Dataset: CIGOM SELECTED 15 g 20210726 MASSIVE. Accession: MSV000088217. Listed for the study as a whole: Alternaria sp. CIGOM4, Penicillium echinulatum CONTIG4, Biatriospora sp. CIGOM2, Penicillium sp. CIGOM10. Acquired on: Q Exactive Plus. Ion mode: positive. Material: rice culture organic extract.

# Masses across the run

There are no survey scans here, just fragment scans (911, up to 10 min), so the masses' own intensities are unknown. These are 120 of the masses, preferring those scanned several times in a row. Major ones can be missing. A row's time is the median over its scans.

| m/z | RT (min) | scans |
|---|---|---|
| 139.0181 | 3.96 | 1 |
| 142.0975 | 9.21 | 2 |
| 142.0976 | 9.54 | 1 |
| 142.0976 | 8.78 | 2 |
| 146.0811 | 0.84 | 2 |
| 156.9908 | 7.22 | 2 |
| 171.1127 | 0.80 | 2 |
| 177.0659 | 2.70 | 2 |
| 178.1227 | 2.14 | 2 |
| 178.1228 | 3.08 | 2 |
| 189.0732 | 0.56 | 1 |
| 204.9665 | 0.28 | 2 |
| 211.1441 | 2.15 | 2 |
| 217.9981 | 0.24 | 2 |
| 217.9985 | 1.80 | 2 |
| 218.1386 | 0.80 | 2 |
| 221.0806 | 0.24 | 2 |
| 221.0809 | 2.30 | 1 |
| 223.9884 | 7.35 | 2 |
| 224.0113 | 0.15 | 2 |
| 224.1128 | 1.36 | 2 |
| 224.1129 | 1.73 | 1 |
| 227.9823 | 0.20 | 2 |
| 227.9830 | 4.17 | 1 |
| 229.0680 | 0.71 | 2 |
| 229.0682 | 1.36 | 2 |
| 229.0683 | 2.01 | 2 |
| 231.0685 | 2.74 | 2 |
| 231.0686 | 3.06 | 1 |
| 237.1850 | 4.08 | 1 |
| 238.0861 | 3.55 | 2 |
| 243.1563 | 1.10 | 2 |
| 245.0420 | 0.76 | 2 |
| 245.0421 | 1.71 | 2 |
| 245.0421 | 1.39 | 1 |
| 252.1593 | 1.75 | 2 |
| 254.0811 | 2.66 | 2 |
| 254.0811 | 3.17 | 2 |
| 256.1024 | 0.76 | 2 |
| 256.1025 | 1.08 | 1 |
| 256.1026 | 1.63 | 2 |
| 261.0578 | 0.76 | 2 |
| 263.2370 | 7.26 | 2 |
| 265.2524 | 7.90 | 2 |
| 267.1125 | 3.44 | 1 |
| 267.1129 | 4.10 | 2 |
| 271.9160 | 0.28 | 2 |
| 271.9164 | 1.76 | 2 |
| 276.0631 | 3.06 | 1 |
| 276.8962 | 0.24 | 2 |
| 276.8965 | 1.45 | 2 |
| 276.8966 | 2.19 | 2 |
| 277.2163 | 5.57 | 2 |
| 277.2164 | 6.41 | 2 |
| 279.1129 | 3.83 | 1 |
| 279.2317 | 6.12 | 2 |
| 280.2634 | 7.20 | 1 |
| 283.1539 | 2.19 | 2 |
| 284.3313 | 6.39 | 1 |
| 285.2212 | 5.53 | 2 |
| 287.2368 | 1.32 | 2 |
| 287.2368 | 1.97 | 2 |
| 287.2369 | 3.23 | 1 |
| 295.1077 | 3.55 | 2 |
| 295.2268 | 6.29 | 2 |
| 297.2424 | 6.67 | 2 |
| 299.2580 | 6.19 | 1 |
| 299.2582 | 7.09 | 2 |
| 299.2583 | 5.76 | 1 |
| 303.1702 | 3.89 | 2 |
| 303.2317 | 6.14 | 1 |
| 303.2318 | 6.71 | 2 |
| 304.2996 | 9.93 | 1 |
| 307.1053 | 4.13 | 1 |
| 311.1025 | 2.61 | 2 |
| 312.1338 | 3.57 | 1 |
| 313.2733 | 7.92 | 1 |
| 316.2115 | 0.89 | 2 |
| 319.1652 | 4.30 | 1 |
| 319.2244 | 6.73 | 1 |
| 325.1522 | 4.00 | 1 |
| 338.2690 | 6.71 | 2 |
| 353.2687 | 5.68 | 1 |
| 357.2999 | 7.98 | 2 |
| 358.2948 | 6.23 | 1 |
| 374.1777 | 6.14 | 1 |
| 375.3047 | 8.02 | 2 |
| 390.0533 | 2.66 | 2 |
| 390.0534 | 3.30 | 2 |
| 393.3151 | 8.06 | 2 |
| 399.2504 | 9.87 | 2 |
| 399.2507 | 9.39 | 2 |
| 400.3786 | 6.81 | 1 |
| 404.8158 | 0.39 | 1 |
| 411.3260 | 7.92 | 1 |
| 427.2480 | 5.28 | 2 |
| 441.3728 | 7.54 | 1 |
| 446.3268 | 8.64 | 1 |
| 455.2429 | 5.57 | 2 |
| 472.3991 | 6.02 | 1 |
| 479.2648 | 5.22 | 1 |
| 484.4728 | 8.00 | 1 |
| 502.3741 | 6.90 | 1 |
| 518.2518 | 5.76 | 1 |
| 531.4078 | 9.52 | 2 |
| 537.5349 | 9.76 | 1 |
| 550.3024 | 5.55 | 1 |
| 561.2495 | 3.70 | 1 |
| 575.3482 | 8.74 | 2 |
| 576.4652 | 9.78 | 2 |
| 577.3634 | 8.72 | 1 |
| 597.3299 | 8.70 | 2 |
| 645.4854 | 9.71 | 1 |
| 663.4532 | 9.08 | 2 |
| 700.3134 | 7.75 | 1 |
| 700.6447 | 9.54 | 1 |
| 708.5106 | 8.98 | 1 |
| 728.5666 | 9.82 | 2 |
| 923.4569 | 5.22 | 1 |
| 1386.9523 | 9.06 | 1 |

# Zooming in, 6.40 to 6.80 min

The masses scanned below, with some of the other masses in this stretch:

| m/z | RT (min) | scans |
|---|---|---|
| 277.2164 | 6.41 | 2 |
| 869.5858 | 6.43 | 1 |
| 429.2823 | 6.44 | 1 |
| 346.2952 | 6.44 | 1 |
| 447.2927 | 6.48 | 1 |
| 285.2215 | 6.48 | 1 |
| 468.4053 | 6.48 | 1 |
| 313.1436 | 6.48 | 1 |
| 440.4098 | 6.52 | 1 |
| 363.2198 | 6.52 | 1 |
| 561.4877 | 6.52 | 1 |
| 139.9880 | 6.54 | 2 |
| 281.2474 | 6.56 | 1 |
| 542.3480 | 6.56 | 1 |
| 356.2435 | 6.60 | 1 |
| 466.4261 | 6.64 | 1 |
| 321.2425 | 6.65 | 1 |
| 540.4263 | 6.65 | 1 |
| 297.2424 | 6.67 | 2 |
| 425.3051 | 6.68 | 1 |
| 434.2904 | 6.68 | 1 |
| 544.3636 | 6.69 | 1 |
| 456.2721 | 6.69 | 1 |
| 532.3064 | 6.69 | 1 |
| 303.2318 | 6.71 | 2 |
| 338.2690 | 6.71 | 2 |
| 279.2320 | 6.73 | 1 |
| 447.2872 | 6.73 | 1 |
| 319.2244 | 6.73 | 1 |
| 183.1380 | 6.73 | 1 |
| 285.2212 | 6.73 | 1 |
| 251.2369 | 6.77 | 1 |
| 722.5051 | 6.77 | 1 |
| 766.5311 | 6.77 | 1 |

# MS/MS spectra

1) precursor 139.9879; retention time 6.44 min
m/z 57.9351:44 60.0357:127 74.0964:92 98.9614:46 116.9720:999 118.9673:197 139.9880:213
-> Reads as inorganic or metal-containing ion.

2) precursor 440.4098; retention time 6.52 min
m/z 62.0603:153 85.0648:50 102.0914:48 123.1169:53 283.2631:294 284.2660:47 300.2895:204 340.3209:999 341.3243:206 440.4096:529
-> Ion C27H54NO3+, likely [M+H]+ of C27H53NO3; structure open. Class: Fatty Acyls.
Chance of each structure for C27H53NO3 [M+H]+:
CCCCCCCCCCCCCCCC(=O)OCCN1C(C)(C)CC(O)CC1(C)C (in silico) 0.20
not listed 0.80
Peak formulas, by exact mass:
440.4096 = C27H54NO3+ precursor
340.3209 = C21H42NO2+
300.2895 = C18H38NO2+
283.2631 = C18H35O2+
123.1169 = C9H15+
102.0914 = C5H12NO+
85.0648 = C5H9O+
62.0603 = C2H8NO+

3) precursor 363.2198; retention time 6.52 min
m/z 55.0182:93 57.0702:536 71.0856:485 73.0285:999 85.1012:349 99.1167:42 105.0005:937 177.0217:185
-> Best ion formula, uncertain: C18H35O5S+.
Chance of each structure for C18H34O5S [M+H]+:
CCCCCCCCCCCCOC(=O)CCS(=O)CCC(=O)O (in silico) 0.17
not listed 0.83
Peak formulas, by exact mass:
177.0217 = C6H9O4S+
105.0005 = C3H5O2S+
99.1167 = C7H15+
85.1012 = C6H13+
73.0285 = C3H5O2+
71.0856 = C5H11+
57.0702 = C4H9+
55.0182 = C3H3O+

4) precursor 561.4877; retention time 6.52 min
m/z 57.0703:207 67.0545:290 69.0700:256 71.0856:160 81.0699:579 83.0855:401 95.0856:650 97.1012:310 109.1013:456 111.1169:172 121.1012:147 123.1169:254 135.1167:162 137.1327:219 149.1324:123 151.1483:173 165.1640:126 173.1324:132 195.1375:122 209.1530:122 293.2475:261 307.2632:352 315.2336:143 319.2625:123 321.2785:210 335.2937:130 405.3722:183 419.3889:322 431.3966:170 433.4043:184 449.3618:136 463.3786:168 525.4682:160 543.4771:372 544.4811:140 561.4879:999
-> Ion formula C36H65O4+; adduct and structure open. Class: Fatty Acyls.
Peak formulas, by exact mass:
561.4879 = C36H65O4+ precursor
543.4771 = C36H63O3+
525.4682 = C36H61O2+
463.3786 = C29H51O4+
449.3618 = C28H49O4+
433.4043 = C29H53O2+
419.3889 = C28H51O2+
405.3722 = C27H49O2+
335.2937 = C22H39O2+
321.2785 = C21H37O2+
319.2625 = C21H35O2+
307.2632 = C20H35O2+
293.2475 = C19H33O2+
209.1530 = C13H21O2+
195.1375 = C12H19O2+
173.1324 = C13H17+
165.1640 = C12H21+
151.1483 = C11H19+
149.1324 = C11H17+
137.1327 = C10H17+
135.1167 = C10H15+
123.1169 = C9H15+
121.1012 = C9H13+
111.1169 = C8H15+
109.1013 = C8H13+
97.1012 = C7H13+
95.0856 = C7H11+
83.0855 = C6H11+
81.0699 = C6H9+
71.0856 = C5H11+
69.0700 = C5H9+
67.0545 = C5H7+
57.0703 = C4H9+

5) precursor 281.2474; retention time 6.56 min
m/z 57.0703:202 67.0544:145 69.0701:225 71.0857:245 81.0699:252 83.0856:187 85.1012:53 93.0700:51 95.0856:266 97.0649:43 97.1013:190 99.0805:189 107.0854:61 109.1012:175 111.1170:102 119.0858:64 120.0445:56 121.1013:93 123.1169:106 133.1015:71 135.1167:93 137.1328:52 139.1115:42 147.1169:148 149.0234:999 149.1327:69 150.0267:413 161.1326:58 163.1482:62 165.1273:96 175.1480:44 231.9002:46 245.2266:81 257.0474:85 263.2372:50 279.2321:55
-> Ion formula C18H33O2+; adduct and structure open. Class: Fatty Acyls.
Peak formulas, by exact mass:
263.2372 = C18H31O+
245.2266 = C18H29+
165.1273 = C11H17O+
163.1482 = C12H19+
149.1327 = C11H17+
147.1169 = C11H15+
139.1115 = C9H15O+
137.1328 = C10H17+
135.1167 = C10H15+
133.1015 = C10H13+
123.1169 = C9H15+
121.1013 = C9H13+
119.0858 = C9H11+
111.1170 = C8H15+
109.1012 = C8H13+
107.0854 = C8H11+
99.0805 = C6H11O+
97.1013 = C7H13+
97.0649 = C6H9O+
95.0856 = C7H11+
93.0700 = C7H9+
85.1012 = C6H13+
83.0856 = C6H11+
81.0699 = C6H9+
71.0857 = C5H11+
69.0701 = C5H9+
67.0544 = C5H7+
57.0703 = C4H9+

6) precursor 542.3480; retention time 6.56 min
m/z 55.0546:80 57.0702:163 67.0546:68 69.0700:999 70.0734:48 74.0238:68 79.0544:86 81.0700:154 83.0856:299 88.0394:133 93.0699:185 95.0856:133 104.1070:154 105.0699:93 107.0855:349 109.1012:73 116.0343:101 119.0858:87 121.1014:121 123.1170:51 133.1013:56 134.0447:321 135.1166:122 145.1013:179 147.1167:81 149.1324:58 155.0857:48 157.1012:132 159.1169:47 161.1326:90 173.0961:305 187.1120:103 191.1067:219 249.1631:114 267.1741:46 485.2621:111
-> Ranked ion formulas (unconfirmed): C32H48NO6+ 0.85. If C32H48NO6+: peaks explained: 267.1741 C19H23O+, 249.1631 C19H21+, 191.1067 C12H15O2+, 187.1120 C13H15O+, 173.0961 C12H13O+, 161.1326 C12H17+, 159.1169 C12H15+, 157.1012 C12H13+, 155.0857 C12H11+, 149.1324 C11H17+, 147.1167 C11H15+, 145.1013 C11H13+, 135.1166 C10H15+, 134.0447 C4H8NO4+, 133.1013 C10H13+, 123.1170 C9H15+, 121.1014 C9H13+, 119.0858 C9H11+, 116.0343 C4H6NO3+, 109.1012 C8H13+, 107.0855 C8H11+, 105.0699 C8H9+, 104.1070 C5H14NO+, 95.0856 C7H11+, 93.0699 C7H9+, 88.0394 C3H6NO2+, 83.0856 C6H11+, 81.0700 C6H9+, 79.0544 C6H7+, 74.0238 C2H4NO2+, 69.0700 C5H9+, 67.0546 C5H7+, 57.0702 C4H9+, 55.0546 C4H7+. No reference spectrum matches.

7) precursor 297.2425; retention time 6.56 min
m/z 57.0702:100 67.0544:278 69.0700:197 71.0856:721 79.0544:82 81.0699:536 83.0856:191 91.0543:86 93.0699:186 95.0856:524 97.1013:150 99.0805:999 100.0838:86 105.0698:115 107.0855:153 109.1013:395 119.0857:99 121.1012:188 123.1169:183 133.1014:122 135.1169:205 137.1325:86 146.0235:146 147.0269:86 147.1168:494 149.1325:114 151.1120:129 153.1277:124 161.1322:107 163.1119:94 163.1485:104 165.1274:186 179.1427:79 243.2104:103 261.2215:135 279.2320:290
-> Ion formula C18H33O3+; adduct and structure open.
Peak formulas, by exact mass:
279.2320 = C18H31O2+
261.2215 = C18H29O+
243.2104 = C18H27+
179.1427 = C12H19O+
165.1274 = C11H17O+
163.1485 = C12H19+
163.1119 = C11H15O+
161.1322 = C12H17+
153.1277 = C10H17O+
151.1120 = C10H15O+
149.1325 = C11H17+
147.1168 = C11H15+
137.1325 = C10H17+
135.1169 = C10H15+
133.1014 = C10H13+
123.1169 = C9H15+
121.1012 = C9H13+
119.0857 = C9H11+
109.1013 = C8H13+
107.0855 = C8H11+
105.0698 = C8H9+
99.0805 = C6H11O+
97.1013 = C7H13+
95.0856 = C7H11+
93.0699 = C7H9+
91.0543 = C7H7+
83.0856 = C6H11+
81.0699 = C6H9+
79.0544 = C6H7+
71.0856 = C5H11+
69.0700 = C5H9+
67.0544 = C5H7+
57.0702 = C4H9+

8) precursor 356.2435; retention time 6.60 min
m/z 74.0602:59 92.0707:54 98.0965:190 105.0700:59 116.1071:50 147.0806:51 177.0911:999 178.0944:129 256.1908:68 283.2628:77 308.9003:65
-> Likely Piperonyl butoxide, CCCCOCCOCCOCc1cc2c(cc1CCC)OCO2 (C19H30O5, [M+NH4]+).
Chance of each structure for C19H30O5 [M+NH4]+:
Piperonyl butoxide, CCCCOCCOCCOCc1cc2c(cc1CCC)OCO2 0.82
CCCCOC(COCCO)Cc1cc2c(cc1CCC)OCO2 0.04
not listed 0.14
Peak formulas, by exact mass:
256.1908 = C14H26NO3+
177.0911 = C11H13O2+
147.0806 = C10H11O+
105.0700 = C8H9+

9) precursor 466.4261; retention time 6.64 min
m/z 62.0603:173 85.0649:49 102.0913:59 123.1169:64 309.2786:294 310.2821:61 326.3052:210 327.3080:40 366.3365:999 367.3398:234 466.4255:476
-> Ion C29H56NO3+, likely [M+H]+ of C29H55NO3; structure open.
Chance of each structure for C29H55NO3 [M+H]+:
CCCCCCCCC=CCCCCCCCC(=O)OCCN1C(C)(C)CC(O)CC1(C)C (in silico) 0.19
not listed 0.81
Peak formulas, by exact mass:
466.4255 = C29H56NO3+ precursor
366.3365 = C23H44NO2+
326.3052 = C20H40NO2+
309.2786 = C20H37O2+
123.1169 = C9H15+
102.0913 = C5H12NO+
85.0649 = C5H9O+
62.0603 = C2H8NO+

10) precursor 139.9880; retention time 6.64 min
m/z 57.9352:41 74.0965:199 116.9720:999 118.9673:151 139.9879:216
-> Reads as inorganic or metal-containing ion.

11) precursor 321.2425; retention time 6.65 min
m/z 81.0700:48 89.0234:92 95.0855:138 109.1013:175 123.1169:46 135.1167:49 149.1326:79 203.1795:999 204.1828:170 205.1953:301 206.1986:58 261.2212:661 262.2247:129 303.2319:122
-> Ion formula C20H33O3+; adduct and structure open.
Peak formulas, by exact mass:
303.2319 = C20H31O2+
261.2212 = C18H29O+
205.1953 = C15H25+
203.1795 = C15H23+
149.1326 = C11H17+
135.1167 = C10H15+
123.1169 = C9H15+
109.1013 = C8H13+
95.0855 = C7H11+
89.0234 = C3H5O3+
81.0700 = C6H9+

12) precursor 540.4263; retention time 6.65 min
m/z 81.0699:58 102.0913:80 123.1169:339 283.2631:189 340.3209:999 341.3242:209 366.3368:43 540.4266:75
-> Ion C31H58NO6+, likely [M+H]+ of C31H57NO6; structure open. Class: Fatty Acyls.
Chance of each structure for C31H57NO6 [M+H]+:
CCCCCCCCCCCCCCCC(=O)OCCN1C(C)(C)CC(OC(=O)CCC(=O)O)CC1(C)C (in silico) 0.23
not listed 0.77
Peak formulas, by exact mass:
540.4266 = C31H58NO6+ precursor
366.3368 = C23H44NO2+
340.3209 = C21H42NO2+
283.2631 = C18H35O2+
123.1169 = C9H15+
102.0913 = C5H12NO+
81.0699 = C6H9+

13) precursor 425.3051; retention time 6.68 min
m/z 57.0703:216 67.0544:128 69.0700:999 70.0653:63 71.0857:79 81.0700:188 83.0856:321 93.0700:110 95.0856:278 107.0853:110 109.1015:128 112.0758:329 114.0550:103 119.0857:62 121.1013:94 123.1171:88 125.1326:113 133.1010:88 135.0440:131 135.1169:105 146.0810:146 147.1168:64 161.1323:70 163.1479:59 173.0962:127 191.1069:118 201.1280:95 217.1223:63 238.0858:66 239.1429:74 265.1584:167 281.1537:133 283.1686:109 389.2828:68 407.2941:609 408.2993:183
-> Ion formula C28H41O3+; adduct and structure open. Class: Steroids and steroid derivatives.
Peak formulas, by exact mass:
407.2941 = C28H39O2+
389.2828 = C28H37O+
283.1686 = C19H23O2+
281.1537 = C19H21O2+
265.1584 = C19H21O+
239.1429 = C17H19O+
217.1223 = C14H17O2+
201.1280 = C14H17O+
191.1069 = C12H15O2+
173.0962 = C12H13O+
163.1479 = C12H19+
161.1323 = C12H17+
147.1168 = C11H15+
135.1169 = C10H15+
135.0440 = C8H7O2+
133.1010 = C10H13+
125.1326 = C9H17+
123.1171 = C9H15+
121.1013 = C9H13+
119.0857 = C9H11+
109.1015 = C8H13+
107.0853 = C8H11+
95.0856 = C7H11+
93.0700 = C7H9+
83.0856 = C6H11+
81.0700 = C6H9+
71.0857 = C5H11+
69.0700 = C5H9+
67.0544 = C5H7+
57.0703 = C4H9+

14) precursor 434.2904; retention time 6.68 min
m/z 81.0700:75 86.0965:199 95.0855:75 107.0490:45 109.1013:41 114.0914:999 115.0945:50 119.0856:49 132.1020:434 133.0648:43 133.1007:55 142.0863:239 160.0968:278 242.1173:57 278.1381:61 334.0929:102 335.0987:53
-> Best ion formula, uncertain: C25H40NO5+.
Peak formulas, by exact mass:
278.1381 = C15H20NO4+
160.0968 = C7H14NO3+
142.0863 = C7H12NO2+
133.1007 = C10H13+
133.0648 = C9H9O+
132.1020 = C6H14NO2+
119.0856 = C9H11+
114.0914 = C6H12NO+
109.1013 = C8H13+
107.0490 = C7H7O+
95.0855 = C7H11+
86.0965 = C5H12N+
81.0700 = C6H9+

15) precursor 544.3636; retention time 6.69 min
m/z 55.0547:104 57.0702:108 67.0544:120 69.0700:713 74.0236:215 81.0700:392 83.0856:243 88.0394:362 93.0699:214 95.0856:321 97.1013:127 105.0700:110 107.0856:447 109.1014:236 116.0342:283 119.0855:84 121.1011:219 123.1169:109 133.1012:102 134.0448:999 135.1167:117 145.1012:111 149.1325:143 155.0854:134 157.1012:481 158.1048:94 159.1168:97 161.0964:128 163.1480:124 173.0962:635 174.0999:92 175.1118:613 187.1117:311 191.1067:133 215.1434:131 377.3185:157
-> Ion formula C32H50NO6+; adduct and structure open.
Peak formulas, by exact mass:
215.1434 = C15H19O+
191.1067 = C12H15O2+
187.1117 = C13H15O+
175.1118 = C12H15O+
173.0962 = C12H13O+
163.1480 = C12H19+
161.0964 = C11H13O+
159.1168 = C12H15+
157.1012 = C12H13+
155.0854 = C12H11+
149.1325 = C11H17+
145.1012 = C11H13+
135.1167 = C10H15+
134.0448 = C4H8NO4+
133.1012 = C10H13+
123.1169 = C9H15+
121.1011 = C9H13+
119.0855 = C9H11+
116.0342 = C4H6NO3+
109.1014 = C8H13+
107.0856 = C8H11+
105.0700 = C8H9+
97.1013 = C7H13+
95.0856 = C7H11+
93.0699 = C7H9+
88.0394 = C3H6NO2+
83.0856 = C6H11+
81.0700 = C6H9+
74.0236 = C2H4NO2+
69.0700 = C5H9+
67.0544 = C5H7+
57.0702 = C4H9+
55.0547 = C4H7+

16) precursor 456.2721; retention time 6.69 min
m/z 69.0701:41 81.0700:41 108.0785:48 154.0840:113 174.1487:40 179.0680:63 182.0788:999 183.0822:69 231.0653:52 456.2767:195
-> Best ion formula, uncertain: C25H39NNaO5+.
Peak formulas, by exact mass:
456.2767 = C25H39NNaO5+ precursor
231.0653 = C13H11O4+
182.0788 = C7H13NNaO3+
179.0680 = C8H12NaO3+
174.1487 = C9H20NO2+
154.0840 = C6H13NNaO2+
108.0785 = C5H11NNa+
81.0700 = C6H9+
69.0701 = C5H9+

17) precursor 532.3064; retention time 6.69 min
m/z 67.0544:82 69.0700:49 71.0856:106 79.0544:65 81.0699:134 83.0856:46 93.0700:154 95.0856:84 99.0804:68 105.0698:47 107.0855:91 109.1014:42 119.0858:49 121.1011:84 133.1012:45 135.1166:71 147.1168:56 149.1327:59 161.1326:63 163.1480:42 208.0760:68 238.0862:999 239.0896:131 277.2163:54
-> Ranked ion formulas (unconfirmed): C33H42NO5+ 0.62. If C33H42NO5+: fragment formulas: 277.2163 C18H29O2+, 238.0862 C15H12NO2+, 208.0760 C14H10NO+, 163.1480 C12H19+, 161.1326 C12H17+, 149.1327 C11H17+, 147.1168 C11H15+, 135.1166 C10H15+, 133.1012 C10H13+, 121.1011 C9H13+, 119.0858 C9H11+, 109.1014 C8H13+, 107.0855 C8H11+, 105.0698 C8H9+, 99.0804 C6H11O+, 95.0856 C7H11+, 93.0700 C7H9+, 83.0856 C6H11+, 81.0699 C6H9+, 79.0544 C6H7+, 71.0856 C5H11+, 69.0700 C5H9+, 67.0544 C5H7+. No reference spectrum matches.

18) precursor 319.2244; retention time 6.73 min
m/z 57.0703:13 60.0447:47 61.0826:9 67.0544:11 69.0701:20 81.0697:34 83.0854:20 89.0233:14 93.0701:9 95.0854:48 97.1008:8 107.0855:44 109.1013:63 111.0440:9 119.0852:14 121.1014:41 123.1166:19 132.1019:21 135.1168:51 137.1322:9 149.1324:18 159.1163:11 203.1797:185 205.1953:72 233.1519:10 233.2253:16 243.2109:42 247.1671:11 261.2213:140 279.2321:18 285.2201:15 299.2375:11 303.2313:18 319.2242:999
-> Probably FA 18:2;O, C18H32O3, as [M+Na]+. This ion alone may not settle the call.
Peak formulas, by exact mass:
319.2242 = C18H32NaO3+ precursor
279.2321 = C18H31O2+
261.2213 = C18H29O+
247.1671 = C14H24NaO2+
243.2109 = C18H27+
233.1519 = C13H22NaO2+
205.1953 = C15H25+
203.1797 = C15H23+
159.1163 = C12H15+
149.1324 = C11H17+
137.1322 = C10H17+
135.1168 = C10H15+
123.1166 = C9H15+
121.1014 = C9H13+
119.0852 = C9H11+
111.0440 = C6H7O2+
109.1013 = C8H13+
107.0855 = C8H11+
97.1008 = C7H13+
95.0854 = C7H11+
93.0701 = C7H9+
89.0233 = C3H5O3+
83.0854 = C6H11+
81.0697 = C6H9+
69.0701 = C5H9+
67.0544 = C5H7+
57.0703 = C4H9+

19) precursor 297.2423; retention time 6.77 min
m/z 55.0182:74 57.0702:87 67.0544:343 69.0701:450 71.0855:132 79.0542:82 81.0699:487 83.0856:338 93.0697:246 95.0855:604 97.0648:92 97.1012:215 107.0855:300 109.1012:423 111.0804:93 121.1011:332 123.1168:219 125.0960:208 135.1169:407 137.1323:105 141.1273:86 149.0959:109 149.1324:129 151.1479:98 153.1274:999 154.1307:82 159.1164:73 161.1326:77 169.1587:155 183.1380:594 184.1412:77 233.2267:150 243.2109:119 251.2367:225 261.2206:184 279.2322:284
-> Elutes with scan 18, and the two masses fit one molecule, C18H32O3, as [M+Na]+ there and [M+H]+ here. That would make the ion C18H33O3+.
Peak formulas, by exact mass:
279.2322 = C18H31O2+
261.2206 = C18H29O+
251.2367 = C17H31O+
243.2109 = C18H27+
233.2267 = C17H29+
183.1380 = C11H19O2+
169.1587 = C11H21O+
161.1326 = C12H17+
159.1164 = C12H15+
153.1274 = C10H17O+
151.1479 = C11H19+
149.1324 = C11H17+
149.0959 = C10H13O+
141.1273 = C9H17O+
137.1323 = C10H17+
135.1169 = C10H15+
125.0960 = C8H13O+
123.1168 = C9H15+
121.1011 = C9H13+
111.0804 = C7H11O+
109.1012 = C8H13+
107.0855 = C8H11+
97.1012 = C7H13+
97.0648 = C6H9O+
95.0855 = C7H11+
93.0697 = C7H9+
83.0856 = C6H11+
81.0699 = C6H9+
79.0542 = C6H7+
71.0855 = C5H11+
69.0701 = C5H9+
67.0544 = C5H7+
57.0702 = C4H9+
55.0182 = C3H3O+

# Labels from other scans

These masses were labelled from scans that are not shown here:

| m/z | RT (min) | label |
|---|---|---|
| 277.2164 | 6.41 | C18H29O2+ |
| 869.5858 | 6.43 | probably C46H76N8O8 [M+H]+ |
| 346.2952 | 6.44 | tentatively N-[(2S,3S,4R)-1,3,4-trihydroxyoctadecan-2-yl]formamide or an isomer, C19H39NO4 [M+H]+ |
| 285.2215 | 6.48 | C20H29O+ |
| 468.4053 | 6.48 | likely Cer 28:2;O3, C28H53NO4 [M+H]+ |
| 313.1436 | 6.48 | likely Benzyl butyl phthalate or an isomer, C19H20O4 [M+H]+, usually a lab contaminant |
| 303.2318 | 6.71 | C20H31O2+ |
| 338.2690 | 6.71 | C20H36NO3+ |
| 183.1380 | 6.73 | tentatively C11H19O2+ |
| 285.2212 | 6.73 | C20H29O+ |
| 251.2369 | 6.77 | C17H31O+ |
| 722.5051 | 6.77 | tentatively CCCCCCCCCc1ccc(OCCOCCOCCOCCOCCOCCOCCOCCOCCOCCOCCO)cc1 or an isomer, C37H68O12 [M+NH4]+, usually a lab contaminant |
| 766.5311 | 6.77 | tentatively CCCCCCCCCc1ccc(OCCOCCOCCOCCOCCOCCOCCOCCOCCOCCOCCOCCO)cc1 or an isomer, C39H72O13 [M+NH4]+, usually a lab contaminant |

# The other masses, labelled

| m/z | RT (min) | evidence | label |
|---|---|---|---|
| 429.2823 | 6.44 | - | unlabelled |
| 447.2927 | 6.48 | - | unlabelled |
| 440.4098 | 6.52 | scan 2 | probably C27H53NO3 [M+H]+ |
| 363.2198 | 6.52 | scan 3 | tentatively C18H35O5S+ |
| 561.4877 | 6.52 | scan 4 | C36H65O4+ |
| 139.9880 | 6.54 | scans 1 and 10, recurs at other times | probably an inorganic or metal-containing ion (perhaps background, or a peak's tail) |
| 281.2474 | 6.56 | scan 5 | C18H33O2+ |
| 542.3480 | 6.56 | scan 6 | unlabelled |
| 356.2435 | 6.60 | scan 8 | likely Piperonyl butoxide, C19H30O5 [M+NH4]+ |
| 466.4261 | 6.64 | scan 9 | probably C29H55NO3 [M+H]+ |
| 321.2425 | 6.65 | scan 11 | C20H33O3+ |
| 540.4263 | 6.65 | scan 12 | probably C31H57NO6 [M+H]+ |
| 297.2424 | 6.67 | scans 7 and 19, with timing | probably [M+H]+ of the molecule that gives 319.2244 (likely FA 18:2;O) |
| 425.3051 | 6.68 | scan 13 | C28H41O3+ |
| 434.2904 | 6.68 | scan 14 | tentatively C25H40NO5+ |
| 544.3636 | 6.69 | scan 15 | C32H50NO6+ |
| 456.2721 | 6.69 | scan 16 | tentatively C25H39NNaO5+ |
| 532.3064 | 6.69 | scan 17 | unlabelled |
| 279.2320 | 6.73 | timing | probably [M+H-H2O]+ of the molecule that gives 319.2244 (likely FA 18:2;O) |
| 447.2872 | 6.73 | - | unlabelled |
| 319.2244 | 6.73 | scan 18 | likely FA 18:2;O, C18H32O3 [M+Na]+ |

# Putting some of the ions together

- At 6.73 min, 3 masses probably come from one molecule, likely FA 18:2;O (C18H32O3): 319.2244 [M+Na]+, 297.2424 [M+H]+ and 279.2320 [M+H-H2O]+.